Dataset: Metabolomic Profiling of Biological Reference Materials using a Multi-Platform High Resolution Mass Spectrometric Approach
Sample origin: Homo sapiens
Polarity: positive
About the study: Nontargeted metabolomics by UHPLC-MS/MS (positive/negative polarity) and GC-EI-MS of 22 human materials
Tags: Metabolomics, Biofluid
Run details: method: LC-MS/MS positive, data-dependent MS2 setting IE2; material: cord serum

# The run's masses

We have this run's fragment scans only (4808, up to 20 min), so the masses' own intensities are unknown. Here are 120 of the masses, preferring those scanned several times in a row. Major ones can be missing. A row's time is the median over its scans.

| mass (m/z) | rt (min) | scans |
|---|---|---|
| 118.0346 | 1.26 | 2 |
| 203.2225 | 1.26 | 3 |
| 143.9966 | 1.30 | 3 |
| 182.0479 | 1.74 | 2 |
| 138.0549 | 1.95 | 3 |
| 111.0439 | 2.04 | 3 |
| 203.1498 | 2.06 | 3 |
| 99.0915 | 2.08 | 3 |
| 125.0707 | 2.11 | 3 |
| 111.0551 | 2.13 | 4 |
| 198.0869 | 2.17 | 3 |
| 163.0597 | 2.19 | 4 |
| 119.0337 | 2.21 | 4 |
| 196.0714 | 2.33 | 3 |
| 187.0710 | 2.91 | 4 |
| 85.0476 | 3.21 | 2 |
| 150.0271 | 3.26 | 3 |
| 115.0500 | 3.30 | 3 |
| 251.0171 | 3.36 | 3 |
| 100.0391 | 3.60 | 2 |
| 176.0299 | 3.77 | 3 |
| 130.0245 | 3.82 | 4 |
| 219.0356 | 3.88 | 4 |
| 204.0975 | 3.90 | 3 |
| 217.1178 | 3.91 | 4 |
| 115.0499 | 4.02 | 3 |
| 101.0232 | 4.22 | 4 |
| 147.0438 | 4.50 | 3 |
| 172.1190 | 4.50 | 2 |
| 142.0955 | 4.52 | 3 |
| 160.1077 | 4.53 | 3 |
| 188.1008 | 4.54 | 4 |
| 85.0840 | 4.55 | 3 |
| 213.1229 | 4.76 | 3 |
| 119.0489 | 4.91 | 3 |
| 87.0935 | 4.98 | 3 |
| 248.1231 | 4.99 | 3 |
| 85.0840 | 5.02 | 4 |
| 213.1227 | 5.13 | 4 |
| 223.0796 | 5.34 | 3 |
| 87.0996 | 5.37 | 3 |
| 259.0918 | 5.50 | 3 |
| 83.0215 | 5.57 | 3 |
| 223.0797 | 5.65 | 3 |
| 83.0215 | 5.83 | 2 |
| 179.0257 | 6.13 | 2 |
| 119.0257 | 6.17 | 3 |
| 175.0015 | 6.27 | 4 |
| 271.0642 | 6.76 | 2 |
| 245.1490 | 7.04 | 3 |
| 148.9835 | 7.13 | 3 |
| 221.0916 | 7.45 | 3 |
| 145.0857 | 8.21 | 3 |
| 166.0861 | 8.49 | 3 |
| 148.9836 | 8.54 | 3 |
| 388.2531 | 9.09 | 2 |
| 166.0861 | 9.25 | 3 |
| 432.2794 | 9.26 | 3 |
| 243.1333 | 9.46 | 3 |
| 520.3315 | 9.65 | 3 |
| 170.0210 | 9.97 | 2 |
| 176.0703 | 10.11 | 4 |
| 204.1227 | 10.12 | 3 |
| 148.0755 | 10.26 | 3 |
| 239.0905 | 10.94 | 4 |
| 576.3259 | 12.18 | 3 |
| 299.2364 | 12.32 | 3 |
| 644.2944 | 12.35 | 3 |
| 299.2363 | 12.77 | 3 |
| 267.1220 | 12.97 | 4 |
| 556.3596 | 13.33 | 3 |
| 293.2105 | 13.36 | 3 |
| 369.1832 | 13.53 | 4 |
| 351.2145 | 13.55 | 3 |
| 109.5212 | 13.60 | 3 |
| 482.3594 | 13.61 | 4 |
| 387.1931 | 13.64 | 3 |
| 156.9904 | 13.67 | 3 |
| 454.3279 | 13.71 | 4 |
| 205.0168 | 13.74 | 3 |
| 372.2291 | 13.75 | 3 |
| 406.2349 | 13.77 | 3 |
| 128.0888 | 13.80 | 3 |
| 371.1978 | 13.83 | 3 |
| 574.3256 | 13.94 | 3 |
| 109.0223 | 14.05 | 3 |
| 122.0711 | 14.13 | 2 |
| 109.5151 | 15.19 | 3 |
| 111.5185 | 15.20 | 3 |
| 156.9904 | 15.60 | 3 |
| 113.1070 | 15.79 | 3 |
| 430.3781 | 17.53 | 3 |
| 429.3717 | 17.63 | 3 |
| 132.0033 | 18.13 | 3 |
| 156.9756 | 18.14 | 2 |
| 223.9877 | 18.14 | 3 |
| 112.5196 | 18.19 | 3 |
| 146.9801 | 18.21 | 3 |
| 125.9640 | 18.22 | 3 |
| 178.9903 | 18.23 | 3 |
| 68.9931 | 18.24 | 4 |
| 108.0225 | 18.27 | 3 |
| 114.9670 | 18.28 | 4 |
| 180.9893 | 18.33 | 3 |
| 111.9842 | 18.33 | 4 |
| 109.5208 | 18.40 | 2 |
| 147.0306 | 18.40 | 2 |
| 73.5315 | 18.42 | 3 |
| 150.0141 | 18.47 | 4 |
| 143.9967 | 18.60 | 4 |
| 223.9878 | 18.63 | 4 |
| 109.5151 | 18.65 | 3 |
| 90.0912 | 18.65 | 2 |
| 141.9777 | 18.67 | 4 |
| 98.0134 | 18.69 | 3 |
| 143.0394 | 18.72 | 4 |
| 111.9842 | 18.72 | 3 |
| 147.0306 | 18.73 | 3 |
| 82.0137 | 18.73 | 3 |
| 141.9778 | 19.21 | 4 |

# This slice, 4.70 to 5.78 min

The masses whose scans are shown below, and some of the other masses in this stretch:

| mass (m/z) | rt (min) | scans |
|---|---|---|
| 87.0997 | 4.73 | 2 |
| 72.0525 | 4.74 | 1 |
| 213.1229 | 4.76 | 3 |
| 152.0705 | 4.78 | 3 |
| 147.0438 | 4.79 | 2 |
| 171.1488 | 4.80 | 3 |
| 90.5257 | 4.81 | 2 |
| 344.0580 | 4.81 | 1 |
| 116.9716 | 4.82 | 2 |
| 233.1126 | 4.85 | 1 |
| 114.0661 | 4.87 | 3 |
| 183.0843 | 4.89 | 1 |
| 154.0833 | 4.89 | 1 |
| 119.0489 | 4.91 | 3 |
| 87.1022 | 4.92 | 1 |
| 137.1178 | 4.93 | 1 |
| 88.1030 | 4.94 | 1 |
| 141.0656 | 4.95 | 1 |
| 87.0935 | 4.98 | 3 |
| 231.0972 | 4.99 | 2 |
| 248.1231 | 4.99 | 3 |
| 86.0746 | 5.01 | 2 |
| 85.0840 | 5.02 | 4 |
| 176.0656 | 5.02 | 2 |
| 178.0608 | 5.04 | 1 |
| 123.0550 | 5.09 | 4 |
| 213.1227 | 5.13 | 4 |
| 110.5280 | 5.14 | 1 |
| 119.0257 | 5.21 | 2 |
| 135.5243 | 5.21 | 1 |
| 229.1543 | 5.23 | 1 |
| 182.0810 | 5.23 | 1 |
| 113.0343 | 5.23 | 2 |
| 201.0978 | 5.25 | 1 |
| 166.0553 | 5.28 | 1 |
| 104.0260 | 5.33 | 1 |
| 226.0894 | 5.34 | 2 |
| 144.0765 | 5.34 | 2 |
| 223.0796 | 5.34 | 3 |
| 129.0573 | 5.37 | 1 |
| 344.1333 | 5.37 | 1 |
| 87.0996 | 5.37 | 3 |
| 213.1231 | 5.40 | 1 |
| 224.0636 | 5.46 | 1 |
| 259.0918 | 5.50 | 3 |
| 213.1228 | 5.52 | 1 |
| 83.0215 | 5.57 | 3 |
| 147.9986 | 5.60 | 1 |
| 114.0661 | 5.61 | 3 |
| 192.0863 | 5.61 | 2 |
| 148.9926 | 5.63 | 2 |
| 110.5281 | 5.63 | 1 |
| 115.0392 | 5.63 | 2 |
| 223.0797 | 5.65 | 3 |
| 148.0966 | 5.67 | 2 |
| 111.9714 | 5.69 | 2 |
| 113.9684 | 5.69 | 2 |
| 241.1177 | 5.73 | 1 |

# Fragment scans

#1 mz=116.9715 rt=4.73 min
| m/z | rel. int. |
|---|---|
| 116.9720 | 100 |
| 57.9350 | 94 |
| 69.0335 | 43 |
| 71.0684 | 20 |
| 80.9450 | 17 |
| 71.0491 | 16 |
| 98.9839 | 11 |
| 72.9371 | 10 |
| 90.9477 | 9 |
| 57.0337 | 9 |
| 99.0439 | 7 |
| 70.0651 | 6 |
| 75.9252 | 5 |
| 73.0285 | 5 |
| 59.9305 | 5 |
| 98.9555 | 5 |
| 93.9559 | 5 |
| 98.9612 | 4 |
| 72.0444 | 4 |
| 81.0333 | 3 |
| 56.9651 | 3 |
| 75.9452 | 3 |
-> Reads as inorganic or metal-containing ion. (p = 0.80)

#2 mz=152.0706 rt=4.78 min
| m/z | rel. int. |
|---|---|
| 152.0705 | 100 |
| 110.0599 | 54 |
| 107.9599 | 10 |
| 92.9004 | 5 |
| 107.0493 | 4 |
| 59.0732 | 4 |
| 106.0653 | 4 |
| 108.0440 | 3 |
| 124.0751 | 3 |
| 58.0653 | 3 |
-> Likely Acetaminophen, CC(=O)Nc1ccc(O)cc1 (C8H9NO2, [M+H]+). (p = 0.71).
Annotated peaks: 106.0653: C7H8N+ (loss of CH2O2) | 107.0493: C7H7O+ (loss of CH3NO) | 108.0440: C6H6NO+ (loss of C2H4O) | 110.0599: C6H8NO+ (loss of C2H2O) | 124.0751: C7H10NO+ (loss of CO) | 152.0705: C8H10NO2+ (precursor)
Ranked candidates for C8H9NO2 [M+H]+: Acetaminophen, CC(=O)Nc1ccc(O)cc1 (0.71) | none of these (0.29)

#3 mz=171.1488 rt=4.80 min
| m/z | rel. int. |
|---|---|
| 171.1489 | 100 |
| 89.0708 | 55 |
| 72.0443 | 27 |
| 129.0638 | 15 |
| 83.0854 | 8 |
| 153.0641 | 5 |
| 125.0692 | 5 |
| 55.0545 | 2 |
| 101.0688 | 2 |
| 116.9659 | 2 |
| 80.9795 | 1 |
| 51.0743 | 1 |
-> C9H19N2O+; most likely C9H18N2O as [M+H]+. No structure assigned. (p = 0.87).
Annotated peaks: 72.0443: C3H6NO+ (loss of C6H13N) | 83.0854: C6H11+ (loss of C3H8N2O) | 89.0708: C3H9N2O+ (loss of C6H10) | 171.1489: C9H19N2O+ (precursor)
Ranked candidates for C9H18N2O [M+H]+: 3-Cyclohexyl-1,1-dimethylurea, CN(C)C(=O)NC1CCCCC1 (0.27) | none of these (0.73)

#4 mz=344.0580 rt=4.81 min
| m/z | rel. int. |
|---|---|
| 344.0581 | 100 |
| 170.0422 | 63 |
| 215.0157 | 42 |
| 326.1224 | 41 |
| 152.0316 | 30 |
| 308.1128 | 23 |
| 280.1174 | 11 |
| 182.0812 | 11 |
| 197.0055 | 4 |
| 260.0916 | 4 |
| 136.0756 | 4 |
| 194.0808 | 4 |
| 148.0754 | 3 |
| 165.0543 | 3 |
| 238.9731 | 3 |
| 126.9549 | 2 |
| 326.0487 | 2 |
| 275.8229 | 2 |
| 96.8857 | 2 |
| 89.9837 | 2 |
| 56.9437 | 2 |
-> C11H15NNaO10+; most likely C11H15NO10 as [M+Na]+. No structure assigned. (p = 0.99).
Annotated peaks: 136.0756: C8H10NO+ | 148.0754: C9H10NO+ | 152.0316: C5H7NNaO3+ | 165.0543: C9H9O3+ | 170.0422: C5H9NNaO4+ | 182.0812: C9H12NO3+ | 197.0055: C6H6NaO6+ | 215.0157: C6H8NaO7+ | 344.0581: C11H15NNaO10+ (precursor)
Ranked candidates for C11H15NO10 [M+Na]+: O=C(O)CCC(NC(=O)CC(O)(CC(=O)O)C(=O)O)C(=O)O (0.11) | O=C(O)CCC(NC(=O)C(O)(CC(=O)O)CC(=O)O)C(=O)O (0.10) | NC(CCC(=O)OC(CC(=O)O)(CC(=O)O)C(=O)O)C(=O)O (0.08) | NC(CCC(=O)O)C(=O)OC(CC(=O)O)(CC(=O)O)C(=O)O (0.08) | NC(CCC(=O)O)C(=O)OC(=O)CC(O)(CC(=O)O)C(=O)O (0.06) | none of these (0.57)

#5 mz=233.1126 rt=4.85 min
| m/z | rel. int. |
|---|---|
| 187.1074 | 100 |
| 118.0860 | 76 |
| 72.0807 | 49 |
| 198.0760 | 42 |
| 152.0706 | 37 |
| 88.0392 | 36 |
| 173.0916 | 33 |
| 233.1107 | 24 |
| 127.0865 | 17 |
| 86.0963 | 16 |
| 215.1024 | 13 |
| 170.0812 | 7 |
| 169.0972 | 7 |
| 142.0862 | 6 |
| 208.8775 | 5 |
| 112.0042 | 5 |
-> C9H17N2O5+; most likely C9H16N2O5 as [M+H]+. No structure assigned. (p = 0.98). Likely class: Carboxylic acids and derivatives.
Annotated peaks: 72.0807: C4H10N+ | 86.0963: C5H12N+ | 88.0392: C3H6NO2+ | 118.0860: C5H12NO2+ | 127.0865: C6H11N2O+ | 142.0862: C7H12NO2+ (loss of C2H5NO3) | 152.0706: C8H10NO2+ | 169.0972: C8H13N2O2+ (loss of CH2O2 + H2O) | 170.0812: C8H12NO3+ (loss of CH5NO2) | 173.0916: C7H13N2O3+ (loss of C2H4O2) | 187.1074: C8H15N2O3+ (loss of CH2O2) | 198.0760: C9H12NO4+ (loss of H2O + NH3) | 215.1024: C9H15N2O4+ (loss of H2O) | 233.1107: C9H17N2O5+ (precursor)
Ranked candidates for C9H16N2O5 [M+H]+: Aspartyl-Valine, CC(C)C(NC(=O)C(N)CC(=O)O)C(=O)O (0.18) | none of these (0.82)

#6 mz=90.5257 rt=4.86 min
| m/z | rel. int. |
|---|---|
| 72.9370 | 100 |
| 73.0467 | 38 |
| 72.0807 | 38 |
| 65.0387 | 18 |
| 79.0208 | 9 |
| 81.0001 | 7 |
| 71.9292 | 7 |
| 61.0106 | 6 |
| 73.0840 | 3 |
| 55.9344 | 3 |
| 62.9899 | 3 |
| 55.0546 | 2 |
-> Formula: undetermined. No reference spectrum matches.

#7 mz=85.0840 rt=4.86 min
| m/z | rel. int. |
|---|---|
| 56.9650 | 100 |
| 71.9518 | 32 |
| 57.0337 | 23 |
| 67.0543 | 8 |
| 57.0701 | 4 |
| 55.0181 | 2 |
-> Composition C5H10N+; not identified further. What was isolated is the M+1 isotope of that ion.

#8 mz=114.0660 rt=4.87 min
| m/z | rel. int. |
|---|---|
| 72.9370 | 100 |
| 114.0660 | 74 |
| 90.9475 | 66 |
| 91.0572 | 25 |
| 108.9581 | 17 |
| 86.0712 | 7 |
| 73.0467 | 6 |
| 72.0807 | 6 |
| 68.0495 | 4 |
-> Composition C4H8N3O+; not identified further. A better scan would help confirm this. Much of the strong signal is not assigned to this ion.

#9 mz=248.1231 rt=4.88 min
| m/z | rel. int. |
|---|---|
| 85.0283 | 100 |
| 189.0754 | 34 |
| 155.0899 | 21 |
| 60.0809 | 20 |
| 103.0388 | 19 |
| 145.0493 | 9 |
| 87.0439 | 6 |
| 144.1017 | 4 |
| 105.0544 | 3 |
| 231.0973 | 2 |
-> Ion formula probably C9H18N3O5+. A better scan would help confirm this. (p = 0.71).
Annotated peaks: 60.0809: C3H10N+ | 85.0283: C4H5O2+ | 87.0439: C4H7O2+ | 103.0388: C4H7O3+ | 145.0493: C6H9O4+ | 189.0754: C8H13O5+ (loss of CH5N3)
Ranked candidates for C9H17N3O5 [M+H]+: CC(NC(CCCNC(N)=O)C(=O)O)C(=O)O (0.13) | CC(O)C(=O)NC(CCCNC(N)=O)C(=O)O (in silico) (0.06) | none of these (0.81)

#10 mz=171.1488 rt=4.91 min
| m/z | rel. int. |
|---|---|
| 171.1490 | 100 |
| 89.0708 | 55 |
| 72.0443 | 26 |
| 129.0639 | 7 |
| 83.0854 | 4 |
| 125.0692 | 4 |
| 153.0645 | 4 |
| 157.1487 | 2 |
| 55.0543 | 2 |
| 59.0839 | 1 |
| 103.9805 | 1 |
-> C9H19N2O+; most likely C9H18N2O as [M+H]+. No structure assigned. (p = 0.88).
Annotated peaks: 72.0443: C3H6NO+ (loss of C6H13N) | 83.0854: C6H11+ (loss of C3H8N2O) | 89.0708: C3H9N2O+ (loss of C6H10) | 171.1490: C9H19N2O+ (precursor)
Ranked candidates for C9H18N2O [M+H]+: 3-Cyclohexyl-1,1-dimethylurea, CN(C)C(=O)NC1CCCCC1 (0.27) | none of these (0.73)

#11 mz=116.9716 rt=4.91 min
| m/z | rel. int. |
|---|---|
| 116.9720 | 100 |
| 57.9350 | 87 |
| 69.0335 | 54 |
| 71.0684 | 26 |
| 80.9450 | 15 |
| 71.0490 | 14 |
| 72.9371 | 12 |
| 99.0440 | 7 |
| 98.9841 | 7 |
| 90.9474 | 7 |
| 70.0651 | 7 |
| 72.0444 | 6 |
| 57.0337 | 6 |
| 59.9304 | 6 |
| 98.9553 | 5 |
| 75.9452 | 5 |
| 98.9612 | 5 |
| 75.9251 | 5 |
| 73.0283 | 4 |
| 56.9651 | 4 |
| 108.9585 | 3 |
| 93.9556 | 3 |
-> Reads as inorganic or metal-containing ion. (p = 0.80)

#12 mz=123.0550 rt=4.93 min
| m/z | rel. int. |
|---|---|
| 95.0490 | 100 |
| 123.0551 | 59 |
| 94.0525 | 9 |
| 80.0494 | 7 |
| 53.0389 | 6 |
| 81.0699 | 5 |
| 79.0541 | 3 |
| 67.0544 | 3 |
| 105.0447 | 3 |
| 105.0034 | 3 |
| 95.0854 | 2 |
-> Composition C6H7N2O+; not identified further.

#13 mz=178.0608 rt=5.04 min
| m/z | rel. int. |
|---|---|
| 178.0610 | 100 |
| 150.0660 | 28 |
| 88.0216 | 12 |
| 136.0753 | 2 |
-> C8H8N3O2+; most likely C8H7N3O2 as [M+H]+. No structure assigned. (p = 0.90).
Annotated peaks: 150.0660: C7H8N3O+ (loss of CO) | 178.0610: C8H8N3O2+ (precursor)
Ranked candidates for C8H7N3O2 [M+H]+: Cc1nc2n[nH]cc2c(C=O)c1O (0.28) | 5-methyl-1,4-dihydropyrido[3,4-b]pyrazine-2,3-dione, Cc1nccc2[nH]c(=O)c(=O)[nH]c12 (0.04) | none of these (0.68)

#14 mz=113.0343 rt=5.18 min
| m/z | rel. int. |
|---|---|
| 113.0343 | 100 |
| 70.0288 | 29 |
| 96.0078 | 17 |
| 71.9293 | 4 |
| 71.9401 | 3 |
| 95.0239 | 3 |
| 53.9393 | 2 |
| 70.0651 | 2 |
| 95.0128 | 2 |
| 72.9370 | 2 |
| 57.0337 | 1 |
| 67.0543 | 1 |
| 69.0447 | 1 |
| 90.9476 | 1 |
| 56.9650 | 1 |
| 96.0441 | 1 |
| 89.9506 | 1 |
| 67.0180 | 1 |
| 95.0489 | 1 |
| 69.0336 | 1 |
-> C4H5N2O2+; most likely C4H4N2O2 as [M+H]+. No structure assigned. (p = 0.98).
Annotated peaks: 57.0337: C3H5O+ (loss of CN2O) | 70.0288: C3H4NO+ (loss of HNCO) | 95.0239: C4H3N2O+ (loss of H2O) | 96.0078: C4H2NO2+ (loss of NH3) | 113.0343: C4H5N2O2+ (precursor)
Ranked candidates for C4H4N2O2 [M+H]+: Uracil, O=c1cc[nH]c(=O)[nH]1 (0.49) | none of these (0.51)

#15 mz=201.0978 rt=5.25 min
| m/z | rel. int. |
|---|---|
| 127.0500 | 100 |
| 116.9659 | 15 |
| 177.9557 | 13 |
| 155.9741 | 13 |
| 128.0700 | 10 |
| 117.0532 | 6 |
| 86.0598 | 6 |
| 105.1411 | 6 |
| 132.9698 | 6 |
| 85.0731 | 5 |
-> By mass alone: 127.0500 C5H7N2O2+, 86.0598 C4H8NO+. Formula: undetermined. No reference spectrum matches.

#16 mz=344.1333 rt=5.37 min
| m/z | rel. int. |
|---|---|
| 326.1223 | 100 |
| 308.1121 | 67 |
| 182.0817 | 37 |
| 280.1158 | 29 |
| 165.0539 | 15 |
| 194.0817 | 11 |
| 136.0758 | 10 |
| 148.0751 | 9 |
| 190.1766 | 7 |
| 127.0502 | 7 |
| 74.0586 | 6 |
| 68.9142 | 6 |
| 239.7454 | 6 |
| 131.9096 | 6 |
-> C15H22NO8+; most likely C15H21NO8 as [M+H]+. No structure assigned. (p = 0.99).
Annotated peaks: 136.0758: C8H10NO+ | 148.0751: C9H10NO+ | 165.0539: C9H9O3+ | 182.0817: C9H12NO3+ | 194.0817: C10H12NO3+ | 308.1121: C15H18NO6+ (loss of 2 H2O) | 326.1223: C15H20NO7+ (loss of H2O)
Ranked candidates for C15H21NO8 [M+H]+: N-(1-deoxy-fructopyranos-1-yl)-tyrosine betaine, O=C(O)C(Cc1ccc(O)cc1)NCC1(O)OCC(O)C(O)C1O (0.15) | N-Fructosyl tyrosine, O=C(O)C(Cc1ccc(O)cc1)NCC1(O)OC(CO)C(O)C1O (0.11) | O=C(O)C(Cc1ccc(O)cc1)NCC(=O)C(O)C(O)C(O)CO (0.03) | none of these (0.71)

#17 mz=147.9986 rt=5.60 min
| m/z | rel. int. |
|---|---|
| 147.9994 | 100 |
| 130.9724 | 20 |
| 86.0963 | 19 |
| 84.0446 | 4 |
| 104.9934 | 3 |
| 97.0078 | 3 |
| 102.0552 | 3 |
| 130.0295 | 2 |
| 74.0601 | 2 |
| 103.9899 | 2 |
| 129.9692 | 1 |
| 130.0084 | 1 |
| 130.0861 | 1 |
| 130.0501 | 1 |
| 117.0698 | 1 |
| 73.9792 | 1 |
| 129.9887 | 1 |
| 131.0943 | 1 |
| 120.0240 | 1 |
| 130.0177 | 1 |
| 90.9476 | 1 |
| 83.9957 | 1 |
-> Ion formula probably C4H4ClN2O2+. What was isolated is the M+1 isotope of that ion.

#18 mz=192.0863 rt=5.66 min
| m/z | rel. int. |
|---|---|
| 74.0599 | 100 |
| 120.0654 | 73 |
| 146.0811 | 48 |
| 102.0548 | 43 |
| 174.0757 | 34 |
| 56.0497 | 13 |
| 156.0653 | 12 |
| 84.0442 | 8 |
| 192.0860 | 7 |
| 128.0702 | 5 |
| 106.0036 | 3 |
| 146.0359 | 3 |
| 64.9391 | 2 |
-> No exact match. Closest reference: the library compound, CC(=O)NC(C(=O)O)C(C)O ([M+H]+ 162.0761), shifted by +30.0106 (+CH2O). (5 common, 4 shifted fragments) Ion C7H14NO5+, neutral C7H13NO5. The link is tentative.
Annotated peaks: 56.0497: C3H6N+ | 74.0599: C3H8NO+ | 84.0442: C4H6NO+ | 102.0548: C4H8NO2+ (loss of C3H6O3) | 120.0654: C4H10NO3+ (loss of C3H4O2) | 128.0702: C6H10NO2+ (loss of CH2O2 + H2O) | 146.0811: C6H12NO3+ (loss of CH2O2) | 156.0653: C7H10NO3+ (loss of 2 H2O) | 174.0757: C7H12NO4+ (loss of H2O) | 192.0860: C7H14NO5+ (precursor)

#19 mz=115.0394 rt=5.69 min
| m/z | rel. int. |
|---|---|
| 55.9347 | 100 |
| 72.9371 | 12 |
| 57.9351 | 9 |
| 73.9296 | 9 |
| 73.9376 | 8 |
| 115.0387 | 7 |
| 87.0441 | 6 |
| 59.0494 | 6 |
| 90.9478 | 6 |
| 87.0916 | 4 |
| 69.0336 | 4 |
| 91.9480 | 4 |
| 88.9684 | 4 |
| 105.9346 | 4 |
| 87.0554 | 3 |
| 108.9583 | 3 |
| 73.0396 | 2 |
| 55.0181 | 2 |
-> By mass alone: 87.0441 C4H7O2+, 59.0494 C3H7O+. Formula: undetermined. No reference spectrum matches.

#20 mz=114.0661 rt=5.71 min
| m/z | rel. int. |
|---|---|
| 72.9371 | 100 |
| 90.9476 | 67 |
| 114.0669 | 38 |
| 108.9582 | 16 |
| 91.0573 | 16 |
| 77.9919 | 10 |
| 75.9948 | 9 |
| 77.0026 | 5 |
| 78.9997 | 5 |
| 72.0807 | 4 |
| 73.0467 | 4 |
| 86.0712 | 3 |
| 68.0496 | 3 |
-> Ion formula probably C4H8N3O+. The call may need more than this one scan. Much of the strong signal is not assigned to this ion.

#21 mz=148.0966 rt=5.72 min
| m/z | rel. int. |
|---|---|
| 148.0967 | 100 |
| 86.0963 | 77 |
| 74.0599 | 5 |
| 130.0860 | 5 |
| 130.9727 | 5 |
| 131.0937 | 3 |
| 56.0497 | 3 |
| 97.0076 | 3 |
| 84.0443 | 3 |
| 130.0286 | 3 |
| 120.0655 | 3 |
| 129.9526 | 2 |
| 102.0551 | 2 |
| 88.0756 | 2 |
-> Composition C6H14NO3+; not identified further. (p = 1.00). Likely class: Carboxylic acids and derivatives.
Annotated peaks: 56.0497: C3H6N+ (loss of C3H8O3) | 74.0599: C3H8NO+ (loss of C3H6O2) | 86.0963: C5H12N+ (loss of CH2O3) | 130.0860: C6H12NO2+ (loss of H2O) | 148.0967: C6H14NO3+ (precursor)

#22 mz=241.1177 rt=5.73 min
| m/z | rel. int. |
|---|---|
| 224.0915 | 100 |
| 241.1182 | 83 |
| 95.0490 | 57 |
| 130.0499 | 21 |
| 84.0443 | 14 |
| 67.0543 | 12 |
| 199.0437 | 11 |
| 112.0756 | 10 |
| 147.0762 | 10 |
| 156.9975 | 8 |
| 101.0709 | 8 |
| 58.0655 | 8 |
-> Tentatively CC=CC=CC(=O)NC(CCC(N)=O)C(=O)O or a related isomer (C11H16N2O4, [M+H]+). (p = 0.60).
Annotated peaks: 58.0655: C3H8N+ | 67.0543: C5H7+ | 84.0443: C4H6NO+ | 95.0490: C6H7O+ | 101.0709: C4H9N2O+ | 112.0756: C6H10NO+ | 130.0499: C5H8NO3+ | 147.0762: C5H11N2O3+ (loss of C6H6O) | 224.0915: C11H14NO4+ (loss of NH3) | 241.1182: C11H17N2O4+ (precursor)
Ranked candidates for C11H16N2O4 [M+H]+: CC=CC=CC(=O)NC(CCC(N)=O)C(=O)O (0.28) | NC(=O)CCC(NC(=O)C1CC=CC1)C(=O)O (0.04) | none of these (0.68)

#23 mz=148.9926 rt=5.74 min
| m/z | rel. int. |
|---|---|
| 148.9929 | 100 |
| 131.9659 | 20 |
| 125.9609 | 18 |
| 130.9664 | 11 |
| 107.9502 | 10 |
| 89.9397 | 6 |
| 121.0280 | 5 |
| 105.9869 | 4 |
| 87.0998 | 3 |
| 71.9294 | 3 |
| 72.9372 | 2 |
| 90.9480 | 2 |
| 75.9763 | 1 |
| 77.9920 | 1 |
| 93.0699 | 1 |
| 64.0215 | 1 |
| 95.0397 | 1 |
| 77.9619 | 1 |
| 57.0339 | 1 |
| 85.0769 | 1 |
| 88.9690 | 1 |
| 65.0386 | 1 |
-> Reads as inorganic or metal-containing ion. (p = 0.80)

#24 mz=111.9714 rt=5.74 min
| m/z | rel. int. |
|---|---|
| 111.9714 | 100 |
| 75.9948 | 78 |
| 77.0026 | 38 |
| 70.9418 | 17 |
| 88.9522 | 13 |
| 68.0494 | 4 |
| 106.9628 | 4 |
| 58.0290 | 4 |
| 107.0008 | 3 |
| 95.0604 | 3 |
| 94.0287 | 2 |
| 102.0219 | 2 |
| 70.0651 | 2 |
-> Mass differences fit HCl to 75.9948. Formula: undetermined. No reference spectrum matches.

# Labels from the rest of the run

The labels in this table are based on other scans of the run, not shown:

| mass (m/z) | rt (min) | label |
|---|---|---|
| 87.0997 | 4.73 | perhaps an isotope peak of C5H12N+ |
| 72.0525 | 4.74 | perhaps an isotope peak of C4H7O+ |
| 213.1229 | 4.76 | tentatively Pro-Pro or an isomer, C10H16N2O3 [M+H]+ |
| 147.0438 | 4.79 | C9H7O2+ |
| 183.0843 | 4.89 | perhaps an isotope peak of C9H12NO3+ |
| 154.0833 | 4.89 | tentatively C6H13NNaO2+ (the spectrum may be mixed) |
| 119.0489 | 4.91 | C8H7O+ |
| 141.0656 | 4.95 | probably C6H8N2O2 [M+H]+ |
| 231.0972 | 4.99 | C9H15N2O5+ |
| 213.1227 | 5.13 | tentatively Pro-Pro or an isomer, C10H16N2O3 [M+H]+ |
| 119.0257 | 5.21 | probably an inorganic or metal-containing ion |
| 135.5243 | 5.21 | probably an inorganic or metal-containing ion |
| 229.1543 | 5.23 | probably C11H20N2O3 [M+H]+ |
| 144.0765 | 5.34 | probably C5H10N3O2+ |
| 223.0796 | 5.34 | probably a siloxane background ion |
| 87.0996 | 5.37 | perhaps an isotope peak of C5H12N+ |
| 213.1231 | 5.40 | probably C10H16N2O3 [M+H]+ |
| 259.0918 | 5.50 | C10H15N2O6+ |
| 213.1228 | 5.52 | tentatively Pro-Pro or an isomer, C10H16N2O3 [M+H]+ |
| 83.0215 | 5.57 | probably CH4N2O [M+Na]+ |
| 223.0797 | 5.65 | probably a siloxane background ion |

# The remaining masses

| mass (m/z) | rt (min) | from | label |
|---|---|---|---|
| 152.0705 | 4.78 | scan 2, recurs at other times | likely Acetaminophen, C8H9NO2 [M+H]+ (perhaps background, or a peak's tail) |
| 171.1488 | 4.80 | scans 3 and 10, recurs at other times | probably C9H18N2O [M+H]+ (perhaps background, or a peak's tail) |
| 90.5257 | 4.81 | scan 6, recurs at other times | unknown (perhaps background, or a peak's tail) |
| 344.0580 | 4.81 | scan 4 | probably C11H15NO10 [M+Na]+ |
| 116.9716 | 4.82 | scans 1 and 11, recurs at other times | probably an inorganic or metal-containing ion (perhaps background, or a peak's tail) |
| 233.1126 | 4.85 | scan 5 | probably C9H16N2O5 [M+H]+ |
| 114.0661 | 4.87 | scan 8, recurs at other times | probably C4H8N3O+ (the spectrum may be mixed) (perhaps background, or a peak's tail) |
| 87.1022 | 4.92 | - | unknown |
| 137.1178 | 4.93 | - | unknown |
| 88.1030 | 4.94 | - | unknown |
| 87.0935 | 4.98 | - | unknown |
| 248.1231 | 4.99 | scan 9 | tentatively C9H18N3O5+ |
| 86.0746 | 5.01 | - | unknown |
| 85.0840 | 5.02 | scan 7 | perhaps an isotope peak of C5H10N+ |
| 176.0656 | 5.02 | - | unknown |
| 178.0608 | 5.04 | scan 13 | probably C8H7N3O2 [M+H]+ |
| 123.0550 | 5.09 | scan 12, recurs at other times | probably C6H7N2O+ (perhaps background, or a peak's tail) |
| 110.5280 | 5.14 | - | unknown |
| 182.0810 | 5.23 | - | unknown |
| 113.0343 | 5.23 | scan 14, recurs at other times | probably C4H4N2O2 [M+H]+ (perhaps background, or a peak's tail) |
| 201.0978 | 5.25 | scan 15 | unknown |
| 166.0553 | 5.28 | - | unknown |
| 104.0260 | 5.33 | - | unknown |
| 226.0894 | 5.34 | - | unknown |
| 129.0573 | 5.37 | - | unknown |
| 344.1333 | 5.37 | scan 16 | probably C15H21NO8 [M+H]+ |
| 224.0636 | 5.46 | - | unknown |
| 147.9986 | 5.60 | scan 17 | perhaps an isotope peak of C4H4ClN2O2+ |
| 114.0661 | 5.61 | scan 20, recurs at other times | tentatively C4H8N3O+ (the spectrum may be mixed) (perhaps background, or a peak's tail) |
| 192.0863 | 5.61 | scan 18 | probably C7H13NO5 [M+H]+ |
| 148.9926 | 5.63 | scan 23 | probably an inorganic or metal-containing ion |
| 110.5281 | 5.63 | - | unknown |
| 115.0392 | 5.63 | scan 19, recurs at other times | unknown (perhaps background, or a peak's tail) |
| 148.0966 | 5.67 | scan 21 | C6H14NO3+ |
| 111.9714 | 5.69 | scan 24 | unknown |
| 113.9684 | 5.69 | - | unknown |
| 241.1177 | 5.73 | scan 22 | tentatively CC=CC=CC(=O)NC(CCC(N)=O)C(=O)O or an isomer, C11H16N2O4 [M+H]+ |